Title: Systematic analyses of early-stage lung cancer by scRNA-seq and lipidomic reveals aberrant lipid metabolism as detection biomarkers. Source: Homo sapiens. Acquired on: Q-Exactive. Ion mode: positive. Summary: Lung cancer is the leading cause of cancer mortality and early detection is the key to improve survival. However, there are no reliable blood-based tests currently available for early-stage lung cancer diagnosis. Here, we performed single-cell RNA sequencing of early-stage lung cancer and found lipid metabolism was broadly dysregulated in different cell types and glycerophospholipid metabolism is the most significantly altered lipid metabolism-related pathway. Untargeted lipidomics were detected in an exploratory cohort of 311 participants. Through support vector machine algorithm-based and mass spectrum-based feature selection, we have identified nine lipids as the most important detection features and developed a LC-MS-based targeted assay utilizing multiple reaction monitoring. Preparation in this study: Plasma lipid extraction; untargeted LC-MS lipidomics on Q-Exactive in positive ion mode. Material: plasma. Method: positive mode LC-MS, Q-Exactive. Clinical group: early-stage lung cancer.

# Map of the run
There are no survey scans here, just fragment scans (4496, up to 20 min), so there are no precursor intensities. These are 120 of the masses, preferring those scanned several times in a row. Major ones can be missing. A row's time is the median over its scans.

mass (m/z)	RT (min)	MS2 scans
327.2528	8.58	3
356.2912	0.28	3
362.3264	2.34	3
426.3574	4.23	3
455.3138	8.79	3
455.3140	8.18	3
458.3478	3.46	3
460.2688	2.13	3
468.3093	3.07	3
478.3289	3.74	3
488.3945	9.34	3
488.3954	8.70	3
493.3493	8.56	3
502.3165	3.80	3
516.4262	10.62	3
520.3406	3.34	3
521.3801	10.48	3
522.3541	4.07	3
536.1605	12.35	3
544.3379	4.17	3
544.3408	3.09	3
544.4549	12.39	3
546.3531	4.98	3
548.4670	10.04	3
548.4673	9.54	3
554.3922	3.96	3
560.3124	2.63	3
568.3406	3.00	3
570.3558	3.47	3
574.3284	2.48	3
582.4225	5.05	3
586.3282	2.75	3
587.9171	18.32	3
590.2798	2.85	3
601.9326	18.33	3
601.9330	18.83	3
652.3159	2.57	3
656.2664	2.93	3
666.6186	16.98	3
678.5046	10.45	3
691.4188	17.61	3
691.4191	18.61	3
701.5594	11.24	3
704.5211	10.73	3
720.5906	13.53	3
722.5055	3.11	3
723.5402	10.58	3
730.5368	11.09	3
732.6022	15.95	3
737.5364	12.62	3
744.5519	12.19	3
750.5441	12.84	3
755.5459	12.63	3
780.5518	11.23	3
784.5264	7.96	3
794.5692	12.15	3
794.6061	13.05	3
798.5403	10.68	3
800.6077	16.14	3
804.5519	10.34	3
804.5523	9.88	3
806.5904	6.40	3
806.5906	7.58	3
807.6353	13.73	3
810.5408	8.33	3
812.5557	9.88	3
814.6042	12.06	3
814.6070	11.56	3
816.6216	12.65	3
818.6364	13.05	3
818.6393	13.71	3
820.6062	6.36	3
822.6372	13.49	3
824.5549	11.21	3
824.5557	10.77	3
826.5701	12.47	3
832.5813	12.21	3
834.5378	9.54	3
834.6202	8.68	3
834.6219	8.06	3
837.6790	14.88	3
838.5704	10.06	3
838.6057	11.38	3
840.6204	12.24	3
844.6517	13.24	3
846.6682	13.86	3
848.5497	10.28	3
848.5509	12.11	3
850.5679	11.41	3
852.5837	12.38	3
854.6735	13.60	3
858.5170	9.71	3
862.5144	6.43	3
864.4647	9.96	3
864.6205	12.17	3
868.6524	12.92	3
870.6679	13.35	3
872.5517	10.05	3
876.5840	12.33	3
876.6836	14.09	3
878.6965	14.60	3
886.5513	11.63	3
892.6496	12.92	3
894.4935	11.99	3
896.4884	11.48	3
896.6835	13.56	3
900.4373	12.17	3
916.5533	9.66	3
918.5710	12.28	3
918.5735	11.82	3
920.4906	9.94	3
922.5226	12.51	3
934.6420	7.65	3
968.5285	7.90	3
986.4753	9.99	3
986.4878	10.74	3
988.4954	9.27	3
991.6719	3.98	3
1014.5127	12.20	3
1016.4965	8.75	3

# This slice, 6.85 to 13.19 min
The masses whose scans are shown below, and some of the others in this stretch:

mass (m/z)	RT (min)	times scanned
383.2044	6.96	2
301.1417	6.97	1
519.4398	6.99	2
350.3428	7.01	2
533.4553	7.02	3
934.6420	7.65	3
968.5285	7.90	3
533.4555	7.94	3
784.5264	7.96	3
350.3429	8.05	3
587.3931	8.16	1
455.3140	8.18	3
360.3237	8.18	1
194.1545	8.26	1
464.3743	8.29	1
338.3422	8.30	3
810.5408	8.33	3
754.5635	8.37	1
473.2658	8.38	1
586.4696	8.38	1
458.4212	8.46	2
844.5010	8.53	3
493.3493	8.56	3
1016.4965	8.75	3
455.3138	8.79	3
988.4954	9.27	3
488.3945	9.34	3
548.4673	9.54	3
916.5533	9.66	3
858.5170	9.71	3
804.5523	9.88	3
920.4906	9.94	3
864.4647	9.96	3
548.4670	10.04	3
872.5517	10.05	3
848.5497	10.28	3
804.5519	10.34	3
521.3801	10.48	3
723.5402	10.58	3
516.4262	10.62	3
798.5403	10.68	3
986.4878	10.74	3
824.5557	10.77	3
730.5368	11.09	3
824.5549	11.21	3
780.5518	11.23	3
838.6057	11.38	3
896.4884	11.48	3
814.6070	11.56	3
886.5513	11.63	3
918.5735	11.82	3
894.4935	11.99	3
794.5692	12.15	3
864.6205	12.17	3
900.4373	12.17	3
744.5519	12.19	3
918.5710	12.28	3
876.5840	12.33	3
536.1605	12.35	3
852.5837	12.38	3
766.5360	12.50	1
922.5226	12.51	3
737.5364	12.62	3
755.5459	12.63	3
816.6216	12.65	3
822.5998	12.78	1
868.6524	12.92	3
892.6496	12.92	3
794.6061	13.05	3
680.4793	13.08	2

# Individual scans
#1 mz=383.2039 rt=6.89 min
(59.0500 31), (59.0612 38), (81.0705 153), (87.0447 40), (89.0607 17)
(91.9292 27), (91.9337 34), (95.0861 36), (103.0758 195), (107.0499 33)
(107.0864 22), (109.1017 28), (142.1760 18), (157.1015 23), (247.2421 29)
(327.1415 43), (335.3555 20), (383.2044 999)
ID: [M+Na]+ of C18H32O7, probably Tributyl citrate, CCCCOC(=O)CC(O)(CC(=O)OCCCC)C(=O)OCCCC. This scan alone may not settle the call. (p = 0.73).
Assigned peaks: 383.2044 C18H32NaO7+ (precursor) | 327.1415 C14H24NaO7+ (C4H8 lost) | 157.1015 C12H13+ | 109.1017 C8H13+ | 107.0864 C8H11+ | 107.0499 C7H7O+ | 103.0758 C5H11O2+ (*C(=O)OCCCC) | 95.0861 C7H11+ | 89.0607 C4H9O2+ | 87.0447 C4H7O2+ | 81.0705 C6H9+ | 59.0500 C3H7O+
Structure candidates for C18H32O7 [M+Na]+, most likely first: Tributyl citrate, CCCCOC(=O)CC(O)(CC(=O)OCCCC)C(=O)OCCCC: 73% | none of these: 27%

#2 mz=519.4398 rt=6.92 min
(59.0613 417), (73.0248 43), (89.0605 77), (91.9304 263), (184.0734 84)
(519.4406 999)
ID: Composition C31H60NaO4+; not identified further. Another ion of the same compound would help confirm this.

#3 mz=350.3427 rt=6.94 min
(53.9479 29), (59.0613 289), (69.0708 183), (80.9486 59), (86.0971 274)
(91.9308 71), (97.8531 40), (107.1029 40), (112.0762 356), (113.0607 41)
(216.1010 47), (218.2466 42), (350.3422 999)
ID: C23H44NO+; most likely C23H43NO as [M+H]+. No structure assigned. (p = 0.85).
Assigned peaks: 350.3422 C23H44NO+ (precursor) | 112.0762 C6H10NO+ | 86.0971 C5H12N+ | 69.0708 C5H9+

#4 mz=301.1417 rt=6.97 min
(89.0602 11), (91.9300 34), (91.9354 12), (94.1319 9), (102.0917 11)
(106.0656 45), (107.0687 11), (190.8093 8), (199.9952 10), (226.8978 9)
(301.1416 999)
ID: Fragments with one fitting formula: 106.0656 C7H8N+, 89.0602 C4H9O2+.

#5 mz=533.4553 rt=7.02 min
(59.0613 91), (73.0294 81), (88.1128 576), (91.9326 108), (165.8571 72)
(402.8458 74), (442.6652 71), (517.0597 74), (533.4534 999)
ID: Composition C32H62NaO4+; not identified further. Another ion of the same compound would help confirm this.

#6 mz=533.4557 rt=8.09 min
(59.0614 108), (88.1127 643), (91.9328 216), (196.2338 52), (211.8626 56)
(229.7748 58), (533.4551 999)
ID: Composition C32H62NaO4+; not identified further. Another ion of the same compound would help confirm this.

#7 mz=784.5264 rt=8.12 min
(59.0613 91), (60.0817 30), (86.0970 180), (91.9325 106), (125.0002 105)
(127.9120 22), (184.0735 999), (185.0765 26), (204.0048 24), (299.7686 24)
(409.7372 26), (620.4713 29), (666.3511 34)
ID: Fragments with one fitting formula: 86.0970 C5H12N+, 59.0613 C2H7N2+.

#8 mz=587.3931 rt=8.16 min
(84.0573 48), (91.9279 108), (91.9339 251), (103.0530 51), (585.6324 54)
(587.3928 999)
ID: Best ion formula, uncertain: C33H56NaO7+. Another ion of the same compound would help confirm this.

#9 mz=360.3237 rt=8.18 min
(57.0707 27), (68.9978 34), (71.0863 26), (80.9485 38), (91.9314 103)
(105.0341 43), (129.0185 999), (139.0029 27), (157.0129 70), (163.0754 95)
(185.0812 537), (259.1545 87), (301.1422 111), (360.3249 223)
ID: Composition C22H43NNaO+; not identified further. Another ion of the same compound would help confirm this.

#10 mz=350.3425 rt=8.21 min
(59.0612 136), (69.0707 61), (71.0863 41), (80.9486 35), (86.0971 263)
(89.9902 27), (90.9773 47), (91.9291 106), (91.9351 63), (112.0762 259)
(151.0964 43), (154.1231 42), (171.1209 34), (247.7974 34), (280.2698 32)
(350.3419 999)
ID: C23H44NO+; most likely C23H43NO as [M+H]+. No structure assigned. (p = 0.87).
Assigned peaks: 350.3419 C23H44NO+ (precursor) | 154.1231 C9H16NO+ (C14H28 lost) | 112.0762 C6H10NO+ | 86.0971 C5H12N+ | 71.0863 C5H11+ | 69.0707 C5H9+

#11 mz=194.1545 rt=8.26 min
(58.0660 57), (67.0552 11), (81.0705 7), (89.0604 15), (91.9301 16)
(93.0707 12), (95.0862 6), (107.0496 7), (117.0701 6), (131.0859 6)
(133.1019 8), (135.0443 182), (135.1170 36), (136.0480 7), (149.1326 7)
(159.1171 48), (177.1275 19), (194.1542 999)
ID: C12H20NO+; most likely C12H19NO as [M+H]+. No structure assigned.

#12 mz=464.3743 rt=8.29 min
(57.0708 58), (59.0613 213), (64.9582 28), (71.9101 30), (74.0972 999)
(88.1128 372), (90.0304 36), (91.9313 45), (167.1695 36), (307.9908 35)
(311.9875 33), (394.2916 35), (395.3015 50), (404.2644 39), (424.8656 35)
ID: Best ion formula, uncertain: C28H50NO4+. This scan alone may not settle the call. (p = 0.83).
Assigned peaks: 88.1128 C5H14N+ | 74.0972 C4H12N+ | 57.0708 C4H9+

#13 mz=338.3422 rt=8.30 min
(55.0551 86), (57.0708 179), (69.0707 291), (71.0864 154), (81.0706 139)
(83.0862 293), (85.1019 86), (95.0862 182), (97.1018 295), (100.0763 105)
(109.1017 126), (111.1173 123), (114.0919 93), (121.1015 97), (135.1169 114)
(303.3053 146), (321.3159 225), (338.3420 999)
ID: C22H44NO+; most likely C22H43NO as [M+H]+. No structure assigned. (p = 0.94). Class: Fatty Acyls.
Assigned peaks: 338.3420 C22H44NO+ (precursor) | 321.3159 C22H41O+ (NH3 lost) | 303.3053 C22H39+ (H2O + NH3 lost) | 135.1169 C10H15+ | 121.1015 C9H13+ | 114.0919 C6H12NO+ | 111.1173 C8H15+ | 109.1017 C8H13+ | 100.0763 C5H10NO+ | 97.1018 C7H13+ | 95.0862 C7H11+ | 85.1019 C6H13+ | 83.0862 C6H11+ | 81.0706 C6H9+ | 71.0864 C5H11+ | 69.0707 C5H9+ | 57.0708 C4H9+ | 55.0551 C4H7+

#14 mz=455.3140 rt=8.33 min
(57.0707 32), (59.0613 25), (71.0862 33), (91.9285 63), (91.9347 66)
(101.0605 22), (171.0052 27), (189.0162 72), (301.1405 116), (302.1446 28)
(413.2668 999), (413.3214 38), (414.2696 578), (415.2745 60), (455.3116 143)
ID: Best ion formula, uncertain: C27H44NaO4+. (p = 0.58).
Assigned peaks: 455.3116 C27H44NaO4+ (precursor) | 413.2668 C24H38NaO4+ (C3H6 lost) | 301.1405 C16H22NaO4+ (C11H22 lost) | 189.0162 C8H6NaO4+
Structure candidates for C27H44O4 [M+Na]+, most likely first: 1-O-hexadecyl 2-O-propan-2-yl benzene-1,2-dicarboxylate, CCCCCCCCCCCCCCCCOC(=O)c1ccccc1C(=O)OC(C)C: 29% | none of these: 71%

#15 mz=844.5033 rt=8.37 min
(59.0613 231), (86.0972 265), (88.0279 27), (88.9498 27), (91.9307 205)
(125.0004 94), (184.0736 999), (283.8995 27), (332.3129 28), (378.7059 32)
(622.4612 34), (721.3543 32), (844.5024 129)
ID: Fragments with one fitting formula: 86.0972 C5H12N+, 59.0613 C2H7N2+.

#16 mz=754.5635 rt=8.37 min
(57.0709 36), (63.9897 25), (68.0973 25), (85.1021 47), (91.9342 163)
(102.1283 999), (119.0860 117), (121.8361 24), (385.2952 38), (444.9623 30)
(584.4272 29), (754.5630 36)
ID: Fragments with one fitting formula: 119.0860 C9H11+, 102.1283 C6H16N+. Candidate ion formulas, none certain: C46H76NO7+ 0.20.

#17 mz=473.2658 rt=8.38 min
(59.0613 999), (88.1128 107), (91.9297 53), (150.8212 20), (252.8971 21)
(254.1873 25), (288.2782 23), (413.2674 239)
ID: Fragments with one fitting formula: 88.1128 C5H14N+, 59.0613 C2H7N2+. Candidate ion formulas, none certain: C26H37N2O6+ 0.11.

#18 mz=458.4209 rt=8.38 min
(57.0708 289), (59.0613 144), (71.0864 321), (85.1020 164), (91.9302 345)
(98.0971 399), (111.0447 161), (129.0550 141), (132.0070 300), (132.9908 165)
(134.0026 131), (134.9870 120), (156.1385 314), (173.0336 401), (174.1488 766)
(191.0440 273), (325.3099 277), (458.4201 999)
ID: Best ion formula, uncertain: C27H56NO4+. This scan alone may not settle the call. (p = 0.75).
Assigned peaks: 458.4201 C27H56NO4+ (precursor) | 325.3099 C21H41O2+ (C6H15NO2 lost) | 174.1488 C9H20NO2+ | 156.1385 C9H18NO+ | 129.0550 C6H9O3+ | 111.0447 C6H7O2+ | 98.0971 C6H12N+ | 85.1020 C6H13+ | 71.0864 C5H11+ | 57.0708 C4H9+

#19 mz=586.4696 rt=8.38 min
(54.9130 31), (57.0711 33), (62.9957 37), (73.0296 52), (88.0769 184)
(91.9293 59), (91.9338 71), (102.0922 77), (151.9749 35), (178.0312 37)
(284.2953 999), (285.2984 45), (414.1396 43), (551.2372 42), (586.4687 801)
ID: Fragments with one fitting formula: 88.0769 C4H10NO+, 73.0296 C3H5O2+. Candidate ion formulas, none certain: C33H64NO7+ 0.23.

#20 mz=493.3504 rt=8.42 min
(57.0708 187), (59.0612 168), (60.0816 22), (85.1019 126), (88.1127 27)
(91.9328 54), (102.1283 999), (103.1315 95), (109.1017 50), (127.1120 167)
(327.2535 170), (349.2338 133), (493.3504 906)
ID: Composition C27H50NaO6+; not identified further.

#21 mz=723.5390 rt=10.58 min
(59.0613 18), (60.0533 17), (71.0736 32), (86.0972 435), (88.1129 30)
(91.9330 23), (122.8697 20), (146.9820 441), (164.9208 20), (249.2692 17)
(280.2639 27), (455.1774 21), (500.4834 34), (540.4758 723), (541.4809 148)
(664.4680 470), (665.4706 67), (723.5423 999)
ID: Lipid SM 34:2;O2 (C39H77N2O6P, [M+Na]+); chains and positions are not fixed. (p = 0.97).
Assigned peaks: 723.5423 C39H77N2NaO6P+ (precursor) | 664.4680 C36H68NNaO6P+ (C3H9N lost) | 88.1129 C5H14N+ | 86.0972 C5H12N+

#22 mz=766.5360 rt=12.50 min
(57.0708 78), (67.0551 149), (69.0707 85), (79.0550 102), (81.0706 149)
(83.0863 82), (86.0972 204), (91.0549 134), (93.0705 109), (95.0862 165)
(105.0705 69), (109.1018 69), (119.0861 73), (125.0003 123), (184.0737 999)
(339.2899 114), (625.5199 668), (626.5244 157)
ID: Composition C41H78NNaO8P+; not identified further. (p = 0.95). Class: Glycerophospholipids. Another ion of the same compound would help confirm this.
Assigned peaks: 119.0861 C9H11+ | 109.1018 C8H13+ | 105.0705 C8H9+ | 95.0862 C7H11+ | 93.0705 C7H9+ | 91.0549 C7H7+ | 86.0972 C5H12N+ | 83.0863 C6H11+ | 81.0706 C6H9+ | 79.0550 C6H7+ | 69.0707 C5H9+ | 67.0551 C5H7+ | 57.0708 C4H9+

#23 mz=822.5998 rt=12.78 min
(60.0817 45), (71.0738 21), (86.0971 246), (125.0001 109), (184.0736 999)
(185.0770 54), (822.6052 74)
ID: Composition C45H86NNaO8P+; not identified further. Another ion of the same compound would help confirm this. (p = 0.97).
Assigned peaks: 822.6052 C45H86NNaO8P+ (precursor) | 86.0971 C5H12N+ | 60.0817 C3H10N+

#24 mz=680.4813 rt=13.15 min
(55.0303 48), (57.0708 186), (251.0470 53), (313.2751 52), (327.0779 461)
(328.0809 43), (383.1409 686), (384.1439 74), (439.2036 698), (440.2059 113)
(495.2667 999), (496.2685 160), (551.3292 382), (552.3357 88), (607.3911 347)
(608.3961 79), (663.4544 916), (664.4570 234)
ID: [M+NH4]+ of C42H63O4P, probably Tris(2,4-di-tert-butylphenyl)phosphate, CC(C)(C)c1ccc(OP(=O)(Oc2ccc(C(C)(C)C)cc2C(C)(C)C)Oc2ccc(C(C)(C)C)cc2C(C)(C)C)c(C(C)(C)C)c1. (p = 0.85).
Assigned peaks: 663.4544 C42H64O4P+ (NH3 lost) | 607.3911 C38H56O4P+ (C4H11N lost) | 551.3292 C34H48O4P+ (C8H19N lost) | 495.2667 C30H40O4P+ (C12H27N lost) | 439.2036 C26H32O4P+ | 383.1409 C22H24O4P+ | 327.0779 C18H16O4P+ | 251.0470 C12H12O4P+ | 57.0708 C4H9+ (*C(C)(C)C)
Structure candidates for C42H63O4P [M+NH4]+, most likely first: Tris(2,4-di-tert-butylphenyl)phosphate, CC(C)(C)c1ccc(OP(=O)(Oc2ccc(C(C)(C)C)cc2C(C)(C)C)Oc2ccc(C(C)(C)C)cc2C(C)(C)C)c(C(C)(C)C)c1: 85% | none of these: 15%

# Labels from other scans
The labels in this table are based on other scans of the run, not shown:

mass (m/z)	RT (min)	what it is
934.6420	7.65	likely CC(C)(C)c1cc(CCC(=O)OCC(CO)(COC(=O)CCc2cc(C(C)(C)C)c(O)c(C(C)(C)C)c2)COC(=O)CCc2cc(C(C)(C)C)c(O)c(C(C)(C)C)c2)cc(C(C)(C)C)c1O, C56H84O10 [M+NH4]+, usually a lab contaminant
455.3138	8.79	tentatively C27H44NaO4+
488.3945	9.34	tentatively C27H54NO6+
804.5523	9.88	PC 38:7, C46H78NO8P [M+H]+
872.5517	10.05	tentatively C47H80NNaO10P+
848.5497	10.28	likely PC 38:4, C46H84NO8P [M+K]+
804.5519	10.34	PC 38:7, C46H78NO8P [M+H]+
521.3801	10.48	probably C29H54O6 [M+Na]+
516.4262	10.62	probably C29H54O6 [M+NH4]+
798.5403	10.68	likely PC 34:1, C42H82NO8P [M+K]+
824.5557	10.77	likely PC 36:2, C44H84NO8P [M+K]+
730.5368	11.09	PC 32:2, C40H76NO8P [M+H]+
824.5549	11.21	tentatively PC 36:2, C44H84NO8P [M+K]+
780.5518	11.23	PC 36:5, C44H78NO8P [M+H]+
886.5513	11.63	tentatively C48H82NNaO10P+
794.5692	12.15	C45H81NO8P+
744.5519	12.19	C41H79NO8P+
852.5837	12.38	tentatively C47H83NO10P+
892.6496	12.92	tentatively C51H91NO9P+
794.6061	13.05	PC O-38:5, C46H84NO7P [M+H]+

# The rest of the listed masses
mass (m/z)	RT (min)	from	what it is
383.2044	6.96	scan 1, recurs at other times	likely Tributyl citrate, C18H32O7 [M+Na]+, usually a lab contaminant (perhaps background, or a peak's tail)
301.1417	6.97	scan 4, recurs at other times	no label (perhaps background, or a peak's tail)
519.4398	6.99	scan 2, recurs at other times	probably C31H60NaO4+ (perhaps background, or a peak's tail)
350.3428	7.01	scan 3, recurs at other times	probably C23H43NO [M+H]+ (perhaps background, or a peak's tail)
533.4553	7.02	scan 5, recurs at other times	probably C32H62NaO4+ (perhaps background, or a peak's tail)
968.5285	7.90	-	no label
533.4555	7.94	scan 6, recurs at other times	probably C32H62NaO4+ (perhaps background, or a peak's tail)
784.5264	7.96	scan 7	no label
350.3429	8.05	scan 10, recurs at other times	probably C23H43NO [M+H]+ (perhaps background, or a peak's tail)
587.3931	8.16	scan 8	tentatively C33H56NaO7+
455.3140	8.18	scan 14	tentatively C27H44NaO4+
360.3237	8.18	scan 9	probably C22H43NNaO+
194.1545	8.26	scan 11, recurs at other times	probably C12H19NO [M+H]+ (perhaps background, or a peak's tail)
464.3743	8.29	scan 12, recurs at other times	tentatively C28H50NO4+ (perhaps background, or a peak's tail)
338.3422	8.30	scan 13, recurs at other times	probably C22H43NO [M+H]+ (perhaps background, or a peak's tail)
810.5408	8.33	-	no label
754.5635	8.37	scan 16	no label
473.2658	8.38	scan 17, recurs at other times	no label (perhaps background, or a peak's tail)
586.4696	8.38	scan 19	no label
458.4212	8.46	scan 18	tentatively C27H56NO4+
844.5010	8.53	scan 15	no label
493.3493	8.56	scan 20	probably C27H50NaO6+
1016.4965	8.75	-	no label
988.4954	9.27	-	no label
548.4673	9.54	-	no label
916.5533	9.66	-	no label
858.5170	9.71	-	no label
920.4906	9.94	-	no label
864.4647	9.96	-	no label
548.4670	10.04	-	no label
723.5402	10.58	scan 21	SM 34:2;O2, C39H77N2O6P [M+Na]+
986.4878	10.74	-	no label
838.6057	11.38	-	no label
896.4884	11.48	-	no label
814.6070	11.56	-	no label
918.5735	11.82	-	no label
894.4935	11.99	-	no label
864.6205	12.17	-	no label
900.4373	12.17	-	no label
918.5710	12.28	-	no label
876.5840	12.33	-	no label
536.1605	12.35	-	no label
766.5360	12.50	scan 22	probably C41H78NNaO8P+
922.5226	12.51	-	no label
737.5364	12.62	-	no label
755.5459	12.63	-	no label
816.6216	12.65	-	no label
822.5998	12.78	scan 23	probably C45H86NNaO8P+
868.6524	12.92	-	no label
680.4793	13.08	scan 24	likely Tris(2,4-di-tert-butylphenyl)phosphate, C42H63O4P [M+NH4]+, usually a lab contaminant